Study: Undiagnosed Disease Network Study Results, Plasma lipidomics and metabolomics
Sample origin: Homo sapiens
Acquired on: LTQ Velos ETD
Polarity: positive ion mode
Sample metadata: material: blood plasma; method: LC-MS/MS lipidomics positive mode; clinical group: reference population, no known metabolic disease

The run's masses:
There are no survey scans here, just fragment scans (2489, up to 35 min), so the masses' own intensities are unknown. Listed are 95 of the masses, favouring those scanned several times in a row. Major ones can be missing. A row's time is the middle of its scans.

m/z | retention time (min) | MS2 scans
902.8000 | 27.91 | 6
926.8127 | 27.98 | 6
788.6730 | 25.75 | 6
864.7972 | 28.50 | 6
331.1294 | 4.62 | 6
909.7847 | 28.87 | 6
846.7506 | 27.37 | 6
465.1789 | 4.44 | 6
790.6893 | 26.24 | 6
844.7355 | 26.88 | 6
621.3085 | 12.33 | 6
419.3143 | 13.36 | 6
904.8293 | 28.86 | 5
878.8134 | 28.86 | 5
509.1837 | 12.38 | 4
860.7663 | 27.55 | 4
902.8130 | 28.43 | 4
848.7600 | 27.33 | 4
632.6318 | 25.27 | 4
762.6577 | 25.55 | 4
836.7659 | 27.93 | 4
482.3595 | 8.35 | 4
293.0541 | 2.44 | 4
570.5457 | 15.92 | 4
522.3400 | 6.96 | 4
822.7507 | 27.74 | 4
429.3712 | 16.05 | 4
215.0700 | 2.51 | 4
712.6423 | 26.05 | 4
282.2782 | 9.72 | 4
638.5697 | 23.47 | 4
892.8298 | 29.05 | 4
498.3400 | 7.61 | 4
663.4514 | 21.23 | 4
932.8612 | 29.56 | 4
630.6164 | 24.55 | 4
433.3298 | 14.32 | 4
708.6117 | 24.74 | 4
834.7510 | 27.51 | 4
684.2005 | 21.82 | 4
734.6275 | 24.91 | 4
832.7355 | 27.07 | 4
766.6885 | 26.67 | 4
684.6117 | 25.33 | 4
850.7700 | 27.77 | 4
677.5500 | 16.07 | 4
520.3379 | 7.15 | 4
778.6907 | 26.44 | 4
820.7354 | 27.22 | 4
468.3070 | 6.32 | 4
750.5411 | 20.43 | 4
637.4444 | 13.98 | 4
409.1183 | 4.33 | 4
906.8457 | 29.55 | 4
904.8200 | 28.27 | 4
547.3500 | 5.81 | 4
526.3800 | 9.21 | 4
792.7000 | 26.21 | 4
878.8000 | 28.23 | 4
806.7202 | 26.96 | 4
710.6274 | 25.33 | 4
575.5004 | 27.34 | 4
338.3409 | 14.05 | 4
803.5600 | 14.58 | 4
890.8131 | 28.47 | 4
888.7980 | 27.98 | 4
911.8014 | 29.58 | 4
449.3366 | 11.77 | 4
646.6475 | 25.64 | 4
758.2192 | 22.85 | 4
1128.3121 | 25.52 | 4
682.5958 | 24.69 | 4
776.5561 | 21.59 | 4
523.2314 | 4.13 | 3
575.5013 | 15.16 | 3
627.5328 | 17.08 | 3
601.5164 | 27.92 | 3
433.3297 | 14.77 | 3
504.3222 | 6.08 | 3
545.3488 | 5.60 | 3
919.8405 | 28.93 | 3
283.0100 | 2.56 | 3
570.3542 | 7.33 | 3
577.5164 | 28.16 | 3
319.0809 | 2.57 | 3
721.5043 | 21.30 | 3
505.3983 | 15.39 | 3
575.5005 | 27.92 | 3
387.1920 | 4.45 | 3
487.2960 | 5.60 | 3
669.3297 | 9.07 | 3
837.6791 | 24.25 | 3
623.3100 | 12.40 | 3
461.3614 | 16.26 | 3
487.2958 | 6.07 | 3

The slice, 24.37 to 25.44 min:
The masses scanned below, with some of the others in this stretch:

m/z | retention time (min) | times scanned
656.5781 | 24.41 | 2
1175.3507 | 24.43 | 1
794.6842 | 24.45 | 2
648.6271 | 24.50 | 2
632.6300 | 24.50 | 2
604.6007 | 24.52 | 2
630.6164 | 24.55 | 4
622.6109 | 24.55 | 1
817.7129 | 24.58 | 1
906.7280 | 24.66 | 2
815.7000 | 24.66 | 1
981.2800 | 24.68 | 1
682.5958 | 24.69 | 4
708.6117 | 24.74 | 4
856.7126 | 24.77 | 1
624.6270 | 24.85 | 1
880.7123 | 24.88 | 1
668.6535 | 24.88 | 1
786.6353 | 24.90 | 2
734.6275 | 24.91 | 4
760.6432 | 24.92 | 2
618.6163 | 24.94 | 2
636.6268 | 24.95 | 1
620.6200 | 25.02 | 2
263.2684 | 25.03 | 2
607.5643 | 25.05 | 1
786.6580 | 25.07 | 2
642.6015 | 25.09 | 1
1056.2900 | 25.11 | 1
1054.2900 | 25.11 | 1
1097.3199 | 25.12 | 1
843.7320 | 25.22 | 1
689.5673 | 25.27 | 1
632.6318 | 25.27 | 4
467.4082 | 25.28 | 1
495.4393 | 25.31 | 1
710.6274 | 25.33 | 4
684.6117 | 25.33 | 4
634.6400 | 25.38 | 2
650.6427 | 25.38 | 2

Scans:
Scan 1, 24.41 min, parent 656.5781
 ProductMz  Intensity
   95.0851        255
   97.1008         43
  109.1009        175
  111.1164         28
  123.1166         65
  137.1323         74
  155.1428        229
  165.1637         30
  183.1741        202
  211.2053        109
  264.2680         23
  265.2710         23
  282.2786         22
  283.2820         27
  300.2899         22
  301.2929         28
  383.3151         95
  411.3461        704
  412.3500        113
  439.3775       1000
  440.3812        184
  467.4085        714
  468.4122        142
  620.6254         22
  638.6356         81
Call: Level 3: TG 36:0 | C39H74O6 | [M+NH4]+.
Peaks: 467.4085: C29H55O4+ | 439.3775: C27H51O4+ | 411.3461: C25H47O4+ | 383.3151: C23H43O4+ | 211.2053: C14H27O+ | 183.1741: C12H23O+ | 155.1428: C10H19O+ | 137.1323: C10H17+ | 123.1166: C9H15+ | 109.1009: C8H13+ | 97.1008: C7H13+ | 95.0851: C7H11+

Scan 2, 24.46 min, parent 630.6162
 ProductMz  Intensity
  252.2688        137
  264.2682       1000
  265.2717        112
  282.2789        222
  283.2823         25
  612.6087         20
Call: Level 3: Cer 18:1;O2/24:1 | C42H81NO3 | [M+H-H2O]+.
Peaks: 282.2789: C18H36NO+ | 264.2682: C18H34N+ | 252.2688: C17H34N+

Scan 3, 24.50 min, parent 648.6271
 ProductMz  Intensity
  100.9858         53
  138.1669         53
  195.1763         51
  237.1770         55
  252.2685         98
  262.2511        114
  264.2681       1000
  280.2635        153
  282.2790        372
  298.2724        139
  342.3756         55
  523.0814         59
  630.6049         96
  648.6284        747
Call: Appears at about the same time as scan 2, and the two masses fit one molecule, C42H81NO3, as [M+H-H2O]+ there and [M+H]+ here. Cer 18:1;O2/24:1, C42H81NO3, [M+H]+; ceramide by its class-specific fragments.
Peaks: 648.6284: precursor | 298.2724: C18H36NO2+ | 282.2790: C18H36NO+ | 280.2635: C18H34NO+ | 264.2681: C18H34N+ | 252.2685: C17H34N+

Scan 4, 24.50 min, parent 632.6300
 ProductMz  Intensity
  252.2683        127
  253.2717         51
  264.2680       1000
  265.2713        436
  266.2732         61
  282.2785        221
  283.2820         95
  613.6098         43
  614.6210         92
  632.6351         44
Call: ceramide; Cer 18:1;O2/24:0; C42H83NO3; [M+H-H2O]+.
Peaks: 632.6351: precursor | 614.6210: C42H80NO+ | 282.2785: C18H36NO+ | 264.2680: C18H34N+ | 252.2683: C17H34N+

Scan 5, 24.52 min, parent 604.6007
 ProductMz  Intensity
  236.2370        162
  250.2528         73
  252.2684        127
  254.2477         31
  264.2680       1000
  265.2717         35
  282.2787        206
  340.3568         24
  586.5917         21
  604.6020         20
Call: Lipid: Cer 18:1;O2/22:0 (C40H79NO3, [M+H-H2O]+).
Peaks: 604.6020: precursor | 282.2787: C18H36NO+ | 264.2680: C18H34N+ | 252.2684: C17H34N+ | 250.2528: C17H32N+ | 236.2370: C16H30N+

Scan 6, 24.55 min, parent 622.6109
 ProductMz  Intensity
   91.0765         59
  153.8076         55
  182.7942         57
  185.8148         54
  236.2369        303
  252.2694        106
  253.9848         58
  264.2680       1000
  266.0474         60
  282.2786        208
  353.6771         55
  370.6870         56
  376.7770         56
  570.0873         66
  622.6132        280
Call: Comes out with scan 5, and together they fit one molecule, C40H79NO3, as [M+H-H2O]+ there and [M+H]+ here. ceramide; Cer 40:1;O2; C40H79NO3; [M+H]+.
Peaks: 622.6132: precursor | 282.2786: C18H36NO+ | 264.2680: C18H34N+ | 236.2369: C16H30N+

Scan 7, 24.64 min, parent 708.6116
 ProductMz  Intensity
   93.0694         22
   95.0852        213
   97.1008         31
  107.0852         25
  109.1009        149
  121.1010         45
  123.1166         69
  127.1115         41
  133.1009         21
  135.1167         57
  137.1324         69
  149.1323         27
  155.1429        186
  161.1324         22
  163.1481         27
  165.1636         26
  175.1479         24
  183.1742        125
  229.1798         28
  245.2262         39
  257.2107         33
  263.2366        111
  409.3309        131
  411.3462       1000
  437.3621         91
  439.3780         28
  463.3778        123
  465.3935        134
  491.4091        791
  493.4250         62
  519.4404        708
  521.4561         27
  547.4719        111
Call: Lipid: TG 40:2 (C43H78O6, [M+NH4]+).
Peaks: 547.4719: C35H63O4+ | 519.4404: C33H59O4+ | 493.4250: C31H57O4+ | 491.4091: C31H55O4+ | 465.3935: C29H53O4+ | 463.3778: C29H51O4+ | 437.3621: C27H49O4+ | 411.3462: C25H47O4+ | 409.3309: C25H45O4+ | 263.2366: C18H31O+ | 183.1742: C12H23O+ | 155.1429: C10H19O+ | 137.1324: C10H17+ | 135.1167: C10H15+ | 127.1115: C8H15O+ | 123.1166: C9H15+ | 121.1010: C9H13+ | 109.1009: C8H13+ | 95.0852: C7H11+

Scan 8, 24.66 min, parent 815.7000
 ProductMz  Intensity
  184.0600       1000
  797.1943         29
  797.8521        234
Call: Best ion formula, uncertain: C47H96N2O6P+. A better scan would help confirm this.

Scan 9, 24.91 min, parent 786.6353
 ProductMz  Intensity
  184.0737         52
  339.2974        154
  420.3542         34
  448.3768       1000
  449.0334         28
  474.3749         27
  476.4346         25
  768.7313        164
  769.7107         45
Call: Best ion formula, uncertain: C45H89NO7P+.
Peaks: 448.3768: C28H50NO3+ | 184.0737: C5H15NO4P+

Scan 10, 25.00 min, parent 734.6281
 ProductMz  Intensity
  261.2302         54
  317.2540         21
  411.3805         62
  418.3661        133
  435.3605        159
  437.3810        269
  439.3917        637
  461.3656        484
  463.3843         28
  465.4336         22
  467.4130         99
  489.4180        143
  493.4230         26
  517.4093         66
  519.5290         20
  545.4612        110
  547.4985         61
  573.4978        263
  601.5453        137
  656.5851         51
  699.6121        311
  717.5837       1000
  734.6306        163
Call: Composition C45H84NO6+; not identified further. A better scan would help confirm this.

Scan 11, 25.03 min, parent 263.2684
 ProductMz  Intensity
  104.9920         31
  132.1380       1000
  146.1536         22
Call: Best ion formula, uncertain: C14H35N2O2+.
Peaks: 132.1380: C7H18NO+

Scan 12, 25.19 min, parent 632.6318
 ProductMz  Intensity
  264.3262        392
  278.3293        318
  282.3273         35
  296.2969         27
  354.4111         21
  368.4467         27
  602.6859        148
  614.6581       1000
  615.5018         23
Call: Best ion formula, uncertain: C42H82NO2+. A better scan would help confirm this. Some main peaks are unassigned, so the spectrum may be mixed.

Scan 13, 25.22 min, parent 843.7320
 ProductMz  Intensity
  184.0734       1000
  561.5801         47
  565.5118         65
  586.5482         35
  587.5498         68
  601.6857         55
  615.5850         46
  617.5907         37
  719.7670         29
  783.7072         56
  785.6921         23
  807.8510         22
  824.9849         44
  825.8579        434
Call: sphingomyelin; SM 44:1;O2; C49H99N2O6P; [M+H]+.
Peaks: 783.7072: C47H96N2O4P+ | 615.5850: C38H80O3P+ | 587.5498: C36H76O3P+ | 184.0734: C5H15NO4P+

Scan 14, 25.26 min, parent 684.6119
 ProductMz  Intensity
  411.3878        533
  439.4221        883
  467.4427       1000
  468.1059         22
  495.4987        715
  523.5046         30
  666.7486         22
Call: Composition C41H82NO6+; not identified further. A better scan would help confirm this.

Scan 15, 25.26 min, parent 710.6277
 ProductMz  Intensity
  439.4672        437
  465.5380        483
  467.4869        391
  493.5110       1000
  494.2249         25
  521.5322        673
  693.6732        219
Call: Composition C43H84NO6+; not identified further. A better scan would help confirm this.

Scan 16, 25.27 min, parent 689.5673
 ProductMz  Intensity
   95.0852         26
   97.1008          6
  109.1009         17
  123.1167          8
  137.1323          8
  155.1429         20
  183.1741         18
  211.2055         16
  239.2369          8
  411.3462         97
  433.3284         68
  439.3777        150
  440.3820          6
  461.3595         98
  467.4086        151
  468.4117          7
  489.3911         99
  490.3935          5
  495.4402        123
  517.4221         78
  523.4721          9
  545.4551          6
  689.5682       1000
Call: Best ion formula, uncertain: C41H78NaO6+.
Peaks: 689.5682: precursor | 523.4721: C33H63O4+ | 517.4221: C31H58NaO4+ | 495.4402: C31H59O4+ | 489.3911: C29H54NaO4+ | 467.4086: C29H55O4+ | 461.3595: C27H50NaO4+ | 439.3777: C27H51O4+ | 433.3284: C25H46NaO4+ | 411.3462: C25H47O4+ | 239.2369: C16H31O+ | 211.2055: C14H27O+ | 183.1741: C12H23O+ | 155.1429: C10H19O+ | 137.1323: C10H17+ | 123.1167: C9H15+ | 109.1009: C8H13+ | 97.1008: C7H13+ | 95.0852: C7H11+

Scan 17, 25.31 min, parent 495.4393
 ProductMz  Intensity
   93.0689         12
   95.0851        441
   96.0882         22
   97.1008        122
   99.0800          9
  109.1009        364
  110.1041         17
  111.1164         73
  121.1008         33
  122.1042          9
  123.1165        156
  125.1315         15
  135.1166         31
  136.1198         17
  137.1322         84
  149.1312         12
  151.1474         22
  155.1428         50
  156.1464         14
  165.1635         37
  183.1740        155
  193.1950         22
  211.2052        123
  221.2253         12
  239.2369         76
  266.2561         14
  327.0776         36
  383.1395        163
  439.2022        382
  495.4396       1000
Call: Best ion formula, uncertain: C31H59O4+.
Peaks: 495.4396: precursor | 239.2369: C16H31O+ | 211.2052: C14H27O+ | 193.1950: C14H25+ | 183.1740: C12H23O+ | 165.1635: C12H21+ | 155.1428: C10H19O+ | 151.1474: C11H19+ | 137.1322: C10H17+ | 135.1166: C10H15+ | 123.1165: C9H15+ | 121.1008: C9H13+ | 111.1164: C8H15+ | 109.1009: C8H13+ | 97.1008: C7H13+ | 95.0851: C7H11+

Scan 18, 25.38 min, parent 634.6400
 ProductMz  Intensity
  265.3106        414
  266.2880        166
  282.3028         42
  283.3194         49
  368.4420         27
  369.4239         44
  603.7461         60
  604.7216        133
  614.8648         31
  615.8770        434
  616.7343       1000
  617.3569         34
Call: Likely inorganic or metal-containing ion.

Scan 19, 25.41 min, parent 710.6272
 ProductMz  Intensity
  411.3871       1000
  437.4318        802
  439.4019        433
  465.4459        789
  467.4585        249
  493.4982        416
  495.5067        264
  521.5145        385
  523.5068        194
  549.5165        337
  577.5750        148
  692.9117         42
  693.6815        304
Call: Composition C43H84NO6+; not identified further. A better scan would help confirm this.

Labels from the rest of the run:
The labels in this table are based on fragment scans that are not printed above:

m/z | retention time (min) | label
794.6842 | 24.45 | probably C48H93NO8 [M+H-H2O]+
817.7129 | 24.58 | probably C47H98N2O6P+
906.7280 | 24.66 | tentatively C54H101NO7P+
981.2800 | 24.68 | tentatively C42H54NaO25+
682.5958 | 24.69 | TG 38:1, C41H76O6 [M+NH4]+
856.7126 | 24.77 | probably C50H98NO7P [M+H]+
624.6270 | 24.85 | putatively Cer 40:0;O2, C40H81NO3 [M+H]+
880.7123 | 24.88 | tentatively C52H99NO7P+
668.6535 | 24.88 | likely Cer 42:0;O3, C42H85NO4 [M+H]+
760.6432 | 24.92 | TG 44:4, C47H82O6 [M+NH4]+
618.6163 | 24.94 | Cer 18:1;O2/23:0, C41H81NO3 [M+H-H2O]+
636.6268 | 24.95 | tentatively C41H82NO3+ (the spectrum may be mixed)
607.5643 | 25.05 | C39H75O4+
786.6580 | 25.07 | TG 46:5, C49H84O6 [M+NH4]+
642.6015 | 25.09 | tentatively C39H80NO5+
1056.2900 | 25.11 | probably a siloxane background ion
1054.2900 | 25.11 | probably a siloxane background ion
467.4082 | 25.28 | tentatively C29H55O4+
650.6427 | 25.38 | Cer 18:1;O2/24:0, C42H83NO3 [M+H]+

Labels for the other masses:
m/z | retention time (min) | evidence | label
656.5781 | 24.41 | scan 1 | TG 36:0, C39H74O6 [M+NH4]+
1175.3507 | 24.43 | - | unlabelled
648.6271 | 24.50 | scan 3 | Cer 18:1;O2/24:1, C42H81NO3 [M+H]+
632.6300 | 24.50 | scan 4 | Cer 18:1;O2/24:0, C42H83NO3 [M+H-H2O]+
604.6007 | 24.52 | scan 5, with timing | probably [M+H-H2O]+ of the molecule that gives 622.6109 (Cer 40:1;O2)
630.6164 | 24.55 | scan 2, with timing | probably [M+H-H2O]+ of the molecule that gives 648.6271 (Cer 18:1;O2/24:1)
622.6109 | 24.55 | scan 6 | Cer 40:1;O2, C40H79NO3 [M+H]+
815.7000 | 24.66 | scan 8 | tentatively C47H96N2O6P+
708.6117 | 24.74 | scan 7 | TG 40:2, C43H78O6 [M+NH4]+
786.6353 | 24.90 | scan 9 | tentatively C45H89NO7P+
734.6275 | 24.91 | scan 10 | probably C45H84NO6+
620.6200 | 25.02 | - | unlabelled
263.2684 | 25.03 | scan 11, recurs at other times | tentatively C14H35N2O2+ (perhaps background, or a peak's tail)
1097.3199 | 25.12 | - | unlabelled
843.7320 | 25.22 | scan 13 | SM 44:1;O2, C49H99N2O6P [M+H]+
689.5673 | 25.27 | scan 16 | tentatively C41H78NaO6+
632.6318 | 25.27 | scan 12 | tentatively C42H82NO2+ (the spectrum may be mixed)
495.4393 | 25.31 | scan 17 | tentatively C31H59O4+
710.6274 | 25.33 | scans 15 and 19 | probably C43H84NO6+
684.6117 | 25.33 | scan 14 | probably C41H82NO6+
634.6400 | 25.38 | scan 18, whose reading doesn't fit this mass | unlabelled

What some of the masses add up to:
- At 24.50 min, 2 masses probably come from one molecule, Cer 18:1;O2/24:1 (C42H81NO3): 648.6271 [M+H]+ and 630.6164 [M+H-H2O]+.
- At 24.55 min, 2 masses probably come from one molecule, Cer 40:1;O2 (C40H79NO3): 622.6109 [M+H]+ and 604.6007 [M+H-H2O]+.